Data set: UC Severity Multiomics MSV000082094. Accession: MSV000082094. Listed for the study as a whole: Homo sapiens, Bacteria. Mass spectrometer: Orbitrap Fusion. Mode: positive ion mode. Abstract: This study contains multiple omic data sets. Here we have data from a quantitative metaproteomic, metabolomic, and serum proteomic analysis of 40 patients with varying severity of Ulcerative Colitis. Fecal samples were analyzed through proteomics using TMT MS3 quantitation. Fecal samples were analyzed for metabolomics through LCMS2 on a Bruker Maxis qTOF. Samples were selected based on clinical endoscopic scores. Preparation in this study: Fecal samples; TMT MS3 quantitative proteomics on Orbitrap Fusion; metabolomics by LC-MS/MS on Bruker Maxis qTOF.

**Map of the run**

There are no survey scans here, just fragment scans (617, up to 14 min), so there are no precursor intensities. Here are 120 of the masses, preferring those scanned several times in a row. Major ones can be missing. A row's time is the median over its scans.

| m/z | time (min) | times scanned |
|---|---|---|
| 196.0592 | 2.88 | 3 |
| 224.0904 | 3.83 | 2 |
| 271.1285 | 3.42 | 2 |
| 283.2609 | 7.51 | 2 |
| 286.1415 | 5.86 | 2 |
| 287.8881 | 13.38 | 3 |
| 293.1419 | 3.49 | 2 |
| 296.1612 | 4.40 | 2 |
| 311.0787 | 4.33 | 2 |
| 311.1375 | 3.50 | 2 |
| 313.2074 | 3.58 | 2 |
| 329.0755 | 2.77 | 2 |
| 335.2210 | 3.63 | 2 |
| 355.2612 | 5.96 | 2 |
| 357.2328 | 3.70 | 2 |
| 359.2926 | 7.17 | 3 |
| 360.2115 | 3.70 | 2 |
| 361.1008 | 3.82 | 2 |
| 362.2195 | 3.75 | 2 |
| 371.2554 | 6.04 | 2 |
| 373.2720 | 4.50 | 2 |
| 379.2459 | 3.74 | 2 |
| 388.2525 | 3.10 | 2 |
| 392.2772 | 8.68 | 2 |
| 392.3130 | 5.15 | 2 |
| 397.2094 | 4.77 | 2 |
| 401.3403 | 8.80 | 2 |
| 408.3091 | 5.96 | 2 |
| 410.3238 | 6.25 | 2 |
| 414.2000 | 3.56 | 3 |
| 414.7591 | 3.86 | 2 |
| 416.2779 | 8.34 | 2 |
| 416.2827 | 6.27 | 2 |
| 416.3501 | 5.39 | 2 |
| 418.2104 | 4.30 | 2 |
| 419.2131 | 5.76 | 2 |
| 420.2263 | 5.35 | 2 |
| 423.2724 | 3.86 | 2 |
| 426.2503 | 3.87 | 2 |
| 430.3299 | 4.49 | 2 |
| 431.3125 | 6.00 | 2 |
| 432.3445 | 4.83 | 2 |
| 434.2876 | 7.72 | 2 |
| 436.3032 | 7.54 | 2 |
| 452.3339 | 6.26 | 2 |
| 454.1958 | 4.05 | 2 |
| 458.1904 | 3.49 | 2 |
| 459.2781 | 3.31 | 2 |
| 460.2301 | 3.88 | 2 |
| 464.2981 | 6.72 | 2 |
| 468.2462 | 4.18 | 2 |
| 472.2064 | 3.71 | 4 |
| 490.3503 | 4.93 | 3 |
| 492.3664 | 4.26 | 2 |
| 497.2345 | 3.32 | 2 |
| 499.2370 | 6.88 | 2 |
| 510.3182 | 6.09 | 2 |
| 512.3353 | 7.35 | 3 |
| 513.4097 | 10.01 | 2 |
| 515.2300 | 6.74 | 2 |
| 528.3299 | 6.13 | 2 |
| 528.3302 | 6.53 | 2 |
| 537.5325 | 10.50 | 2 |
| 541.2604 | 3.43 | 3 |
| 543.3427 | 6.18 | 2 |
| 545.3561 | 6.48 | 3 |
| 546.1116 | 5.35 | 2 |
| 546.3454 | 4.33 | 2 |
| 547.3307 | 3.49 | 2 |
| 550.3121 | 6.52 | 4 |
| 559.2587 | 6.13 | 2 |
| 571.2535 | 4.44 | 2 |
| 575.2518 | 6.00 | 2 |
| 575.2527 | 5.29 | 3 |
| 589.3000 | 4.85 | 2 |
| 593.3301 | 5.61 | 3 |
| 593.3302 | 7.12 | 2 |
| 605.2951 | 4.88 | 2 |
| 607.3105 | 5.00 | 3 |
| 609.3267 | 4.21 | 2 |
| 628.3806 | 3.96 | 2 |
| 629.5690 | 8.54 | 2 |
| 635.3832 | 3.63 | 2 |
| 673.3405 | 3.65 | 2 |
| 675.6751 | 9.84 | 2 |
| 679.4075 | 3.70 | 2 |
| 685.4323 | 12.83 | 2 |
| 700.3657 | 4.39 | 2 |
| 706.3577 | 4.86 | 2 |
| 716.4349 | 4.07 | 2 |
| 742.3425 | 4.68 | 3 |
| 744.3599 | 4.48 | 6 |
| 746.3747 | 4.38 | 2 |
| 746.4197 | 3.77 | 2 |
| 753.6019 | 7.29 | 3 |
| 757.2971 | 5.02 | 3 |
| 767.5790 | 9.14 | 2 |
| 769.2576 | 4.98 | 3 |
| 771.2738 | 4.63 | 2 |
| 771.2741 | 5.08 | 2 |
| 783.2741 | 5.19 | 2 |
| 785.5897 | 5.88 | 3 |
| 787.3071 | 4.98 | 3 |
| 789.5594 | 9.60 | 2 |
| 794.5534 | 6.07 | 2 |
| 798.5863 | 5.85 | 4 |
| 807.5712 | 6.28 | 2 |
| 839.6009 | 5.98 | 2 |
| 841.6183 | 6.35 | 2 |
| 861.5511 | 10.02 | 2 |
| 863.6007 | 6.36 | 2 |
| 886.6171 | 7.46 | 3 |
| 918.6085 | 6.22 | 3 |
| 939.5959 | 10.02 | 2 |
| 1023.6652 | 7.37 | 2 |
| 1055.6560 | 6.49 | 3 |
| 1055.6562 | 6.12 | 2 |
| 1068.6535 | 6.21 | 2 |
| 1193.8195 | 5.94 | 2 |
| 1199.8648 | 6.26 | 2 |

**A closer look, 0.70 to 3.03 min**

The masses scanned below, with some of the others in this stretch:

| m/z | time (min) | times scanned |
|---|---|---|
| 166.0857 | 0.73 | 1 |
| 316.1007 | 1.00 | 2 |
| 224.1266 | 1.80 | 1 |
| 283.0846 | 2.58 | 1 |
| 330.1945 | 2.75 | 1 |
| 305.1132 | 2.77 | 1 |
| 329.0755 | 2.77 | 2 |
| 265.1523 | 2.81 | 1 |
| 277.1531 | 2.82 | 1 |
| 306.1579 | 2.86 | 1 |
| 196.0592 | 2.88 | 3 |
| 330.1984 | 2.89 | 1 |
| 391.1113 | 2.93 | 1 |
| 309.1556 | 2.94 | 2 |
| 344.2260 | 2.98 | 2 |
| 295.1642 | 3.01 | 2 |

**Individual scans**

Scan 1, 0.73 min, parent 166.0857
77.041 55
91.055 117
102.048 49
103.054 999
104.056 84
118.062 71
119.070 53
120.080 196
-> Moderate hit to Phenylalanine, NC(Cc1ccccc1)C(=O)O; C9H11NO2 as [M+H]+. The formula is firmer than the structure.
Peak assignments: 91.055 C7H7+ (loss of C2H5NO2); 103.054 C8H7+ (loss of CH5NO2); 120.080 C8H10N+ (loss of CH2O2)

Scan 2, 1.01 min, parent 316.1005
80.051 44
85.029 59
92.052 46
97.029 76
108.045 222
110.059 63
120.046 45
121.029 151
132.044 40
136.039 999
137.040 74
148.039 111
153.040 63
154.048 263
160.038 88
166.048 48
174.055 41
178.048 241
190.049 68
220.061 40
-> Likely formula C13H17NO8 ([M+H]+, ion C13H18NO8+). Estimated probability 0.98.
Possible structures for C13H17NO8 [M+H]+ (probability): 0.18 O=C(O)c1cc(NC2OC(CO)C(O)C(O)C2O)ccc1O; 0.04 O=C(O)c1cccc(O)c1NC1OC(CO)C(O)C(O)C1O (in silico); 0.78 something else
Peak assignments: 85.029 C4H5O2+; 97.029 C5H5O2+; 108.045 C6H6NO+; 110.059 C6H8NO+; 121.029 C7H5O2+ (loss of C6H13NO6); 132.044 C8H6NO+ (loss of C5H12O7); 136.039 C7H6NO2+ (loss of C6H12O6); 148.039 C8H6NO2+ (loss of C5H12O6); 153.040 C4H9O6+ (loss of C9H9NO2); 154.048 C7H8NO3+ (loss of C6H10O5); 160.038 C9H6NO2+; 166.048 C8H8NO3+ (loss of C5H10O5); 174.055 C10H8NO2+; 178.048 C9H8NO3+ (loss of C4H10O5); 190.049 C10H8NO3+

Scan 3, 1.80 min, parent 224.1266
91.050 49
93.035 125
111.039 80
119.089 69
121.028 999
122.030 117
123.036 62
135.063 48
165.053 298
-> Tentative composition C12H18NO3+. This scan alone may not settle the call. Estimated probability 0.77.
Peak assignments: 121.028 C7H5O2+ (loss of C5H13NO); 165.053 C9H9O3+ (loss of C3H9N)

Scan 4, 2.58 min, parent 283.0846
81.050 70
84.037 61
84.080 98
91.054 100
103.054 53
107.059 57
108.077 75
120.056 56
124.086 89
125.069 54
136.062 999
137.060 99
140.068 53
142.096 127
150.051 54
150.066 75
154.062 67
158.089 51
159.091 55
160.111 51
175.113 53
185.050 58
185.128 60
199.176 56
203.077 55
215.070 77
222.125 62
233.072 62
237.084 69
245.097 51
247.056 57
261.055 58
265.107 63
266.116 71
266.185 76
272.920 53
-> By mass alone: 137.060 C8H9O2+, 107.059 C6H7N2+, 103.054 C8H7+, 91.054 C7H7+, 84.080 C5H10N+. Ranked ion formulas (unconfirmed): C11H15N4O3S+ 0.17. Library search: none.

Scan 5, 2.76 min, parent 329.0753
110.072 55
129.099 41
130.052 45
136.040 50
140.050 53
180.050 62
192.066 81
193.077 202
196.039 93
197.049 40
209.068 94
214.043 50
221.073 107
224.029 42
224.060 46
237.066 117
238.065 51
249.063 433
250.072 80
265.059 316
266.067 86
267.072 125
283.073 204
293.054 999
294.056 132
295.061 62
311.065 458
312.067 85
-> Likely formula C16H12N2O6 ([M+H]+, ion C16H13N2O6+). Estimated probability 0.94.
Possible structures for C16H12N2O6 [M+H]+ (probability): 0.11 Actinocin, Cc1c2oc3c(C)ccc(C(=O)O)c3nc-2c(C(=O)O)c(N)c1=O; 0.89 something else
Peak assignments: 140.050 C10H6N+ (loss of C6H7NO6); 193.077 C13H9N2+ (loss of C3H4O6); 237.066 C14H9N2O2+ (loss of C2H4O4); 249.063 C15H9N2O2+ (loss of CH4O4); 265.059 C15H9N2O3+ (loss of CH2O2 + H2O); 293.054 C16H9N2O4+ (loss of 2 H2O); 311.065 C16H11N2O5+ (loss of H2O)

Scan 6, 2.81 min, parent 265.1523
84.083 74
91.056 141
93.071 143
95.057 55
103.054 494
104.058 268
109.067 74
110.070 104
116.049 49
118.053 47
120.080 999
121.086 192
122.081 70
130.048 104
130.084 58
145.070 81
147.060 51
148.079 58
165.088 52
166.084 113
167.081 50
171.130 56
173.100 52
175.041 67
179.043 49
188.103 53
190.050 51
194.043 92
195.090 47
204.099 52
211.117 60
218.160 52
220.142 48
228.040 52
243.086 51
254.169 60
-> Likely formula C14H20N2O3 ([M+H]+, ion C14H21N2O3+). Estimated probability 0.92.
Peak assignments: 103.054 C8H7+ (loss of C6H14N2O3); 116.049 C8H6N+ (loss of C6H15NO3); 120.080 C8H10N+ (loss of C6H11NO3); 122.081 C4H12NO3+ (loss of C10H9N); 130.048 C5H8NO3+ (loss of C9H13N); 166.084 C9H12NO2+ (loss of C5H9NO); 167.081 C8H11N2O2+ (loss of C6H10O); 179.043 C8H7N2O3+ (loss of C6H14); 195.090 C13H11N2+; 204.099 C12H14NO2+ (loss of C2H7NO)

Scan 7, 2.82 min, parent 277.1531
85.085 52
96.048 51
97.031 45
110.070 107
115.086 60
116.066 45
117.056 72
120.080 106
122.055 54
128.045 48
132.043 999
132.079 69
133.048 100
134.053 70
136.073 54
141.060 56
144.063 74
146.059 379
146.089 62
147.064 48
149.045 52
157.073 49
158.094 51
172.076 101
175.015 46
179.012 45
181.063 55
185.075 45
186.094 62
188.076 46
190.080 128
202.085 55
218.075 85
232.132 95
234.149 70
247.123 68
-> Likely formula C15H20N2O3 ([M+H]+, ion C15H21N2O3+). Estimated probability 0.78.
Peak assignments: 115.086 C5H11N2O+ (loss of C10H10O2); 120.080 C8H10N+ (loss of C7H11NO3); 132.043 C8H6NO+ (loss of C7H15NO2); 132.079 C9H10N+ (loss of C6H11NO3); 146.059 C9H8NO+ (loss of C6H13NO2); 158.094 C11H12N+ (loss of C4H9NO3); 181.063 C13H9O+; 202.085 C12H12NO2+ (loss of C3H9NO); 232.132 C14H18NO2+ (loss of CH3NO); 234.149 C14H20NO2+ (loss of HNCO)

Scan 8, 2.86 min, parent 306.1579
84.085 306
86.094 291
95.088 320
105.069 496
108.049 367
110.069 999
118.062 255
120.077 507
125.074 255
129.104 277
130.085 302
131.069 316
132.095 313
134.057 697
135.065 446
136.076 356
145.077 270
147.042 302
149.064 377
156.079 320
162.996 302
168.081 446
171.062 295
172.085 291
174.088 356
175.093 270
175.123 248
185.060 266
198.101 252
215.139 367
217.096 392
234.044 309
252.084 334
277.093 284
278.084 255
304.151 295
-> By mass alone: 105.069 C8H9+. No confident formula. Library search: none.

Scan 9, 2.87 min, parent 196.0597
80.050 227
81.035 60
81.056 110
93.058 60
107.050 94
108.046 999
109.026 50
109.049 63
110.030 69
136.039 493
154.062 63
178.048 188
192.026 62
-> [M+H]+ of C9H9NO4, probably N-Acetyl Mesalazine, CC(=O)Nc1ccc(O)c(C(=O)O)c1. Estimated probability 0.83. Likely class: Benzene and substituted derivatives.
Possible structures for C9H9NO4 [M+H]+ (probability): 0.83 N-Acetyl Mesalazine, CC(=O)Nc1ccc(O)c(C(=O)O)c1; 0.17 something else
Peak assignments: 80.050 C5H6N+ (loss of C4H4O4); 107.050 C7H7O+ (loss of C2H3NO3); 136.039 C7H6NO2+ (loss of C2H4O2); 178.048 C9H8NO3+ (loss of H2O)

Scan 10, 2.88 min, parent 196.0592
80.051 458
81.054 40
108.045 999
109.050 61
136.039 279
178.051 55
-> [M+H]+ of C9H9NO4, probably N-Acetyl Mesalazine, CC(=O)Nc1ccc(O)c(C(=O)O)c1. Estimated probability 0.84. Likely class: Benzene and substituted derivatives.
Possible structures for C9H9NO4 [M+H]+ (probability): 0.84 N-Acetyl Mesalazine, CC(=O)Nc1ccc(O)c(C(=O)O)c1; 0.16 something else
Peak assignments: 108.045 C6H6NO+ (loss of C3H4O3); 136.039 C7H6NO2+ (loss of C2H4O2)

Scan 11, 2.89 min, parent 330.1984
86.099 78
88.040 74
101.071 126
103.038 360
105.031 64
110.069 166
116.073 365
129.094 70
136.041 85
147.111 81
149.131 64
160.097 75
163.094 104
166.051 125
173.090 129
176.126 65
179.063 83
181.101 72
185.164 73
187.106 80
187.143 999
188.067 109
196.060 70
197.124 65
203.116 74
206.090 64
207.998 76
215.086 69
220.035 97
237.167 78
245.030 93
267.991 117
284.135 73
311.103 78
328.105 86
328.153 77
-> By mass alone: 103.038 C4H7O3+, 101.071 C4H9N2O+, 88.040 C3H6NO2+. No confident formula. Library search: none.

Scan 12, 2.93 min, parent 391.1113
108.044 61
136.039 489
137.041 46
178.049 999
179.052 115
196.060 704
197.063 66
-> Appears at about the same time as scan 9, and together they fit one molecule, C9H9NO4, as [M+H]+ there and [2M+H]+ here. That would make the ion C18H19N2O8+.
Peak assignments: 108.044 C6H6NO+; 136.039 C7H6NO2+; 178.049 C9H8NO3+; 196.060 C9H10NO4+ (loss of C9H9NO4)

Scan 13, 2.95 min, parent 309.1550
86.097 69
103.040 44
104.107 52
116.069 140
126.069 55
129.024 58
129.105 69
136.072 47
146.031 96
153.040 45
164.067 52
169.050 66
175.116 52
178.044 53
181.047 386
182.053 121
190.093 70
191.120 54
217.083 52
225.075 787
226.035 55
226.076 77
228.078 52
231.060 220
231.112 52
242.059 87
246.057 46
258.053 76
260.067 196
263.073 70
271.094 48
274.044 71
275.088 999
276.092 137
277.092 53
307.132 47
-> By mass alone: 116.069 C5H10NO2+, 104.107 C5H14NO+, 86.097 C5H12N+. No confident formula. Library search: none.

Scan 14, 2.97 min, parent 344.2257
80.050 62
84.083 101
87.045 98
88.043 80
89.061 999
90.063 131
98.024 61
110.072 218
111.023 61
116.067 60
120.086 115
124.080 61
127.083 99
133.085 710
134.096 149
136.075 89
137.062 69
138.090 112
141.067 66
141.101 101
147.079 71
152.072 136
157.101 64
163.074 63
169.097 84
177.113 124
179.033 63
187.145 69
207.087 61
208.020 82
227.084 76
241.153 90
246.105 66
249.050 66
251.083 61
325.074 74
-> Tentative composition C14H34NO8+.

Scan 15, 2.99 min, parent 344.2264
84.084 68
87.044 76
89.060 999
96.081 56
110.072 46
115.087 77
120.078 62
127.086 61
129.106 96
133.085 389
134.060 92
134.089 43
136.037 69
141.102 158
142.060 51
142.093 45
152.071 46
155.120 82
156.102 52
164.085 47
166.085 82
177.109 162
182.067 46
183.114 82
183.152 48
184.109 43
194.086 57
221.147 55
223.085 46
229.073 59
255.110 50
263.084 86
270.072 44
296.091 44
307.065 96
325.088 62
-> [M+NH4]+ of C14H30O8; best candidate, uncertain: heptaethylene glycol, OCCOCCOCCOCCOCCOCCOCCO. Estimated probability 0.56. Likely class: Organooxygen compounds.
Possible structures for C14H30O8 [M+NH4]+ (probability): 0.56 heptaethylene glycol, OCCOCCOCCOCCOCCOCCOCCO; 0.44 something else
Peak assignments: 87.044 C4H7O2+; 89.060 C4H9O2+; 133.085 C6H13O3+; 152.071 C8H10NO2+; 156.102 C8H14NO2+; 166.085 C9H12NO2+

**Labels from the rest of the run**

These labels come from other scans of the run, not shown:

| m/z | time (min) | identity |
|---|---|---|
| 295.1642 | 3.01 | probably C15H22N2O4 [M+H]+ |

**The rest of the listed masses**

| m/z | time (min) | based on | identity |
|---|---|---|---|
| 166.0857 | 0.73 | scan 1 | tentatively Phenylalanine or an isomer, C9H11NO2 [M+H]+ |
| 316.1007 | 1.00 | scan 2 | probably C13H17NO8 [M+H]+ |
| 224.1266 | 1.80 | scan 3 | tentatively C12H18NO3+ |
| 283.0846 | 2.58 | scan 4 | unassigned |
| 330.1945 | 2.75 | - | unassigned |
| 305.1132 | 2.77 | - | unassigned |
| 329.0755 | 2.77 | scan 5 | probably C16H12N2O6 [M+H]+ |
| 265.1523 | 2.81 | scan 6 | probably C14H20N2O3 [M+H]+ |
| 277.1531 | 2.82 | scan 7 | probably C15H20N2O3 [M+H]+ |
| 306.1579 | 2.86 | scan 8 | unassigned |
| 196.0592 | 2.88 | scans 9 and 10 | likely N-Acetyl Mesalazine, C9H9NO4 [M+H]+ |
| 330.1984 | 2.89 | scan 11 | unassigned |
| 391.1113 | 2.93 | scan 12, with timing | probably [2M+H]+ of the molecule that gives 196.0592 (likely N-Acetyl Mesalazine) |
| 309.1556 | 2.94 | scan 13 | unassigned |
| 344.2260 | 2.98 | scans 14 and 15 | tentatively heptaethylene glycol, C14H30O8 [M+NH4]+, usually a lab contaminant |

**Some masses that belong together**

- At 2.88 min, 2 masses probably come from one molecule, likely N-Acetyl Mesalazine (C9H9NO4): 196.0592 [M+H]+ and 391.1113 [2M+H]+.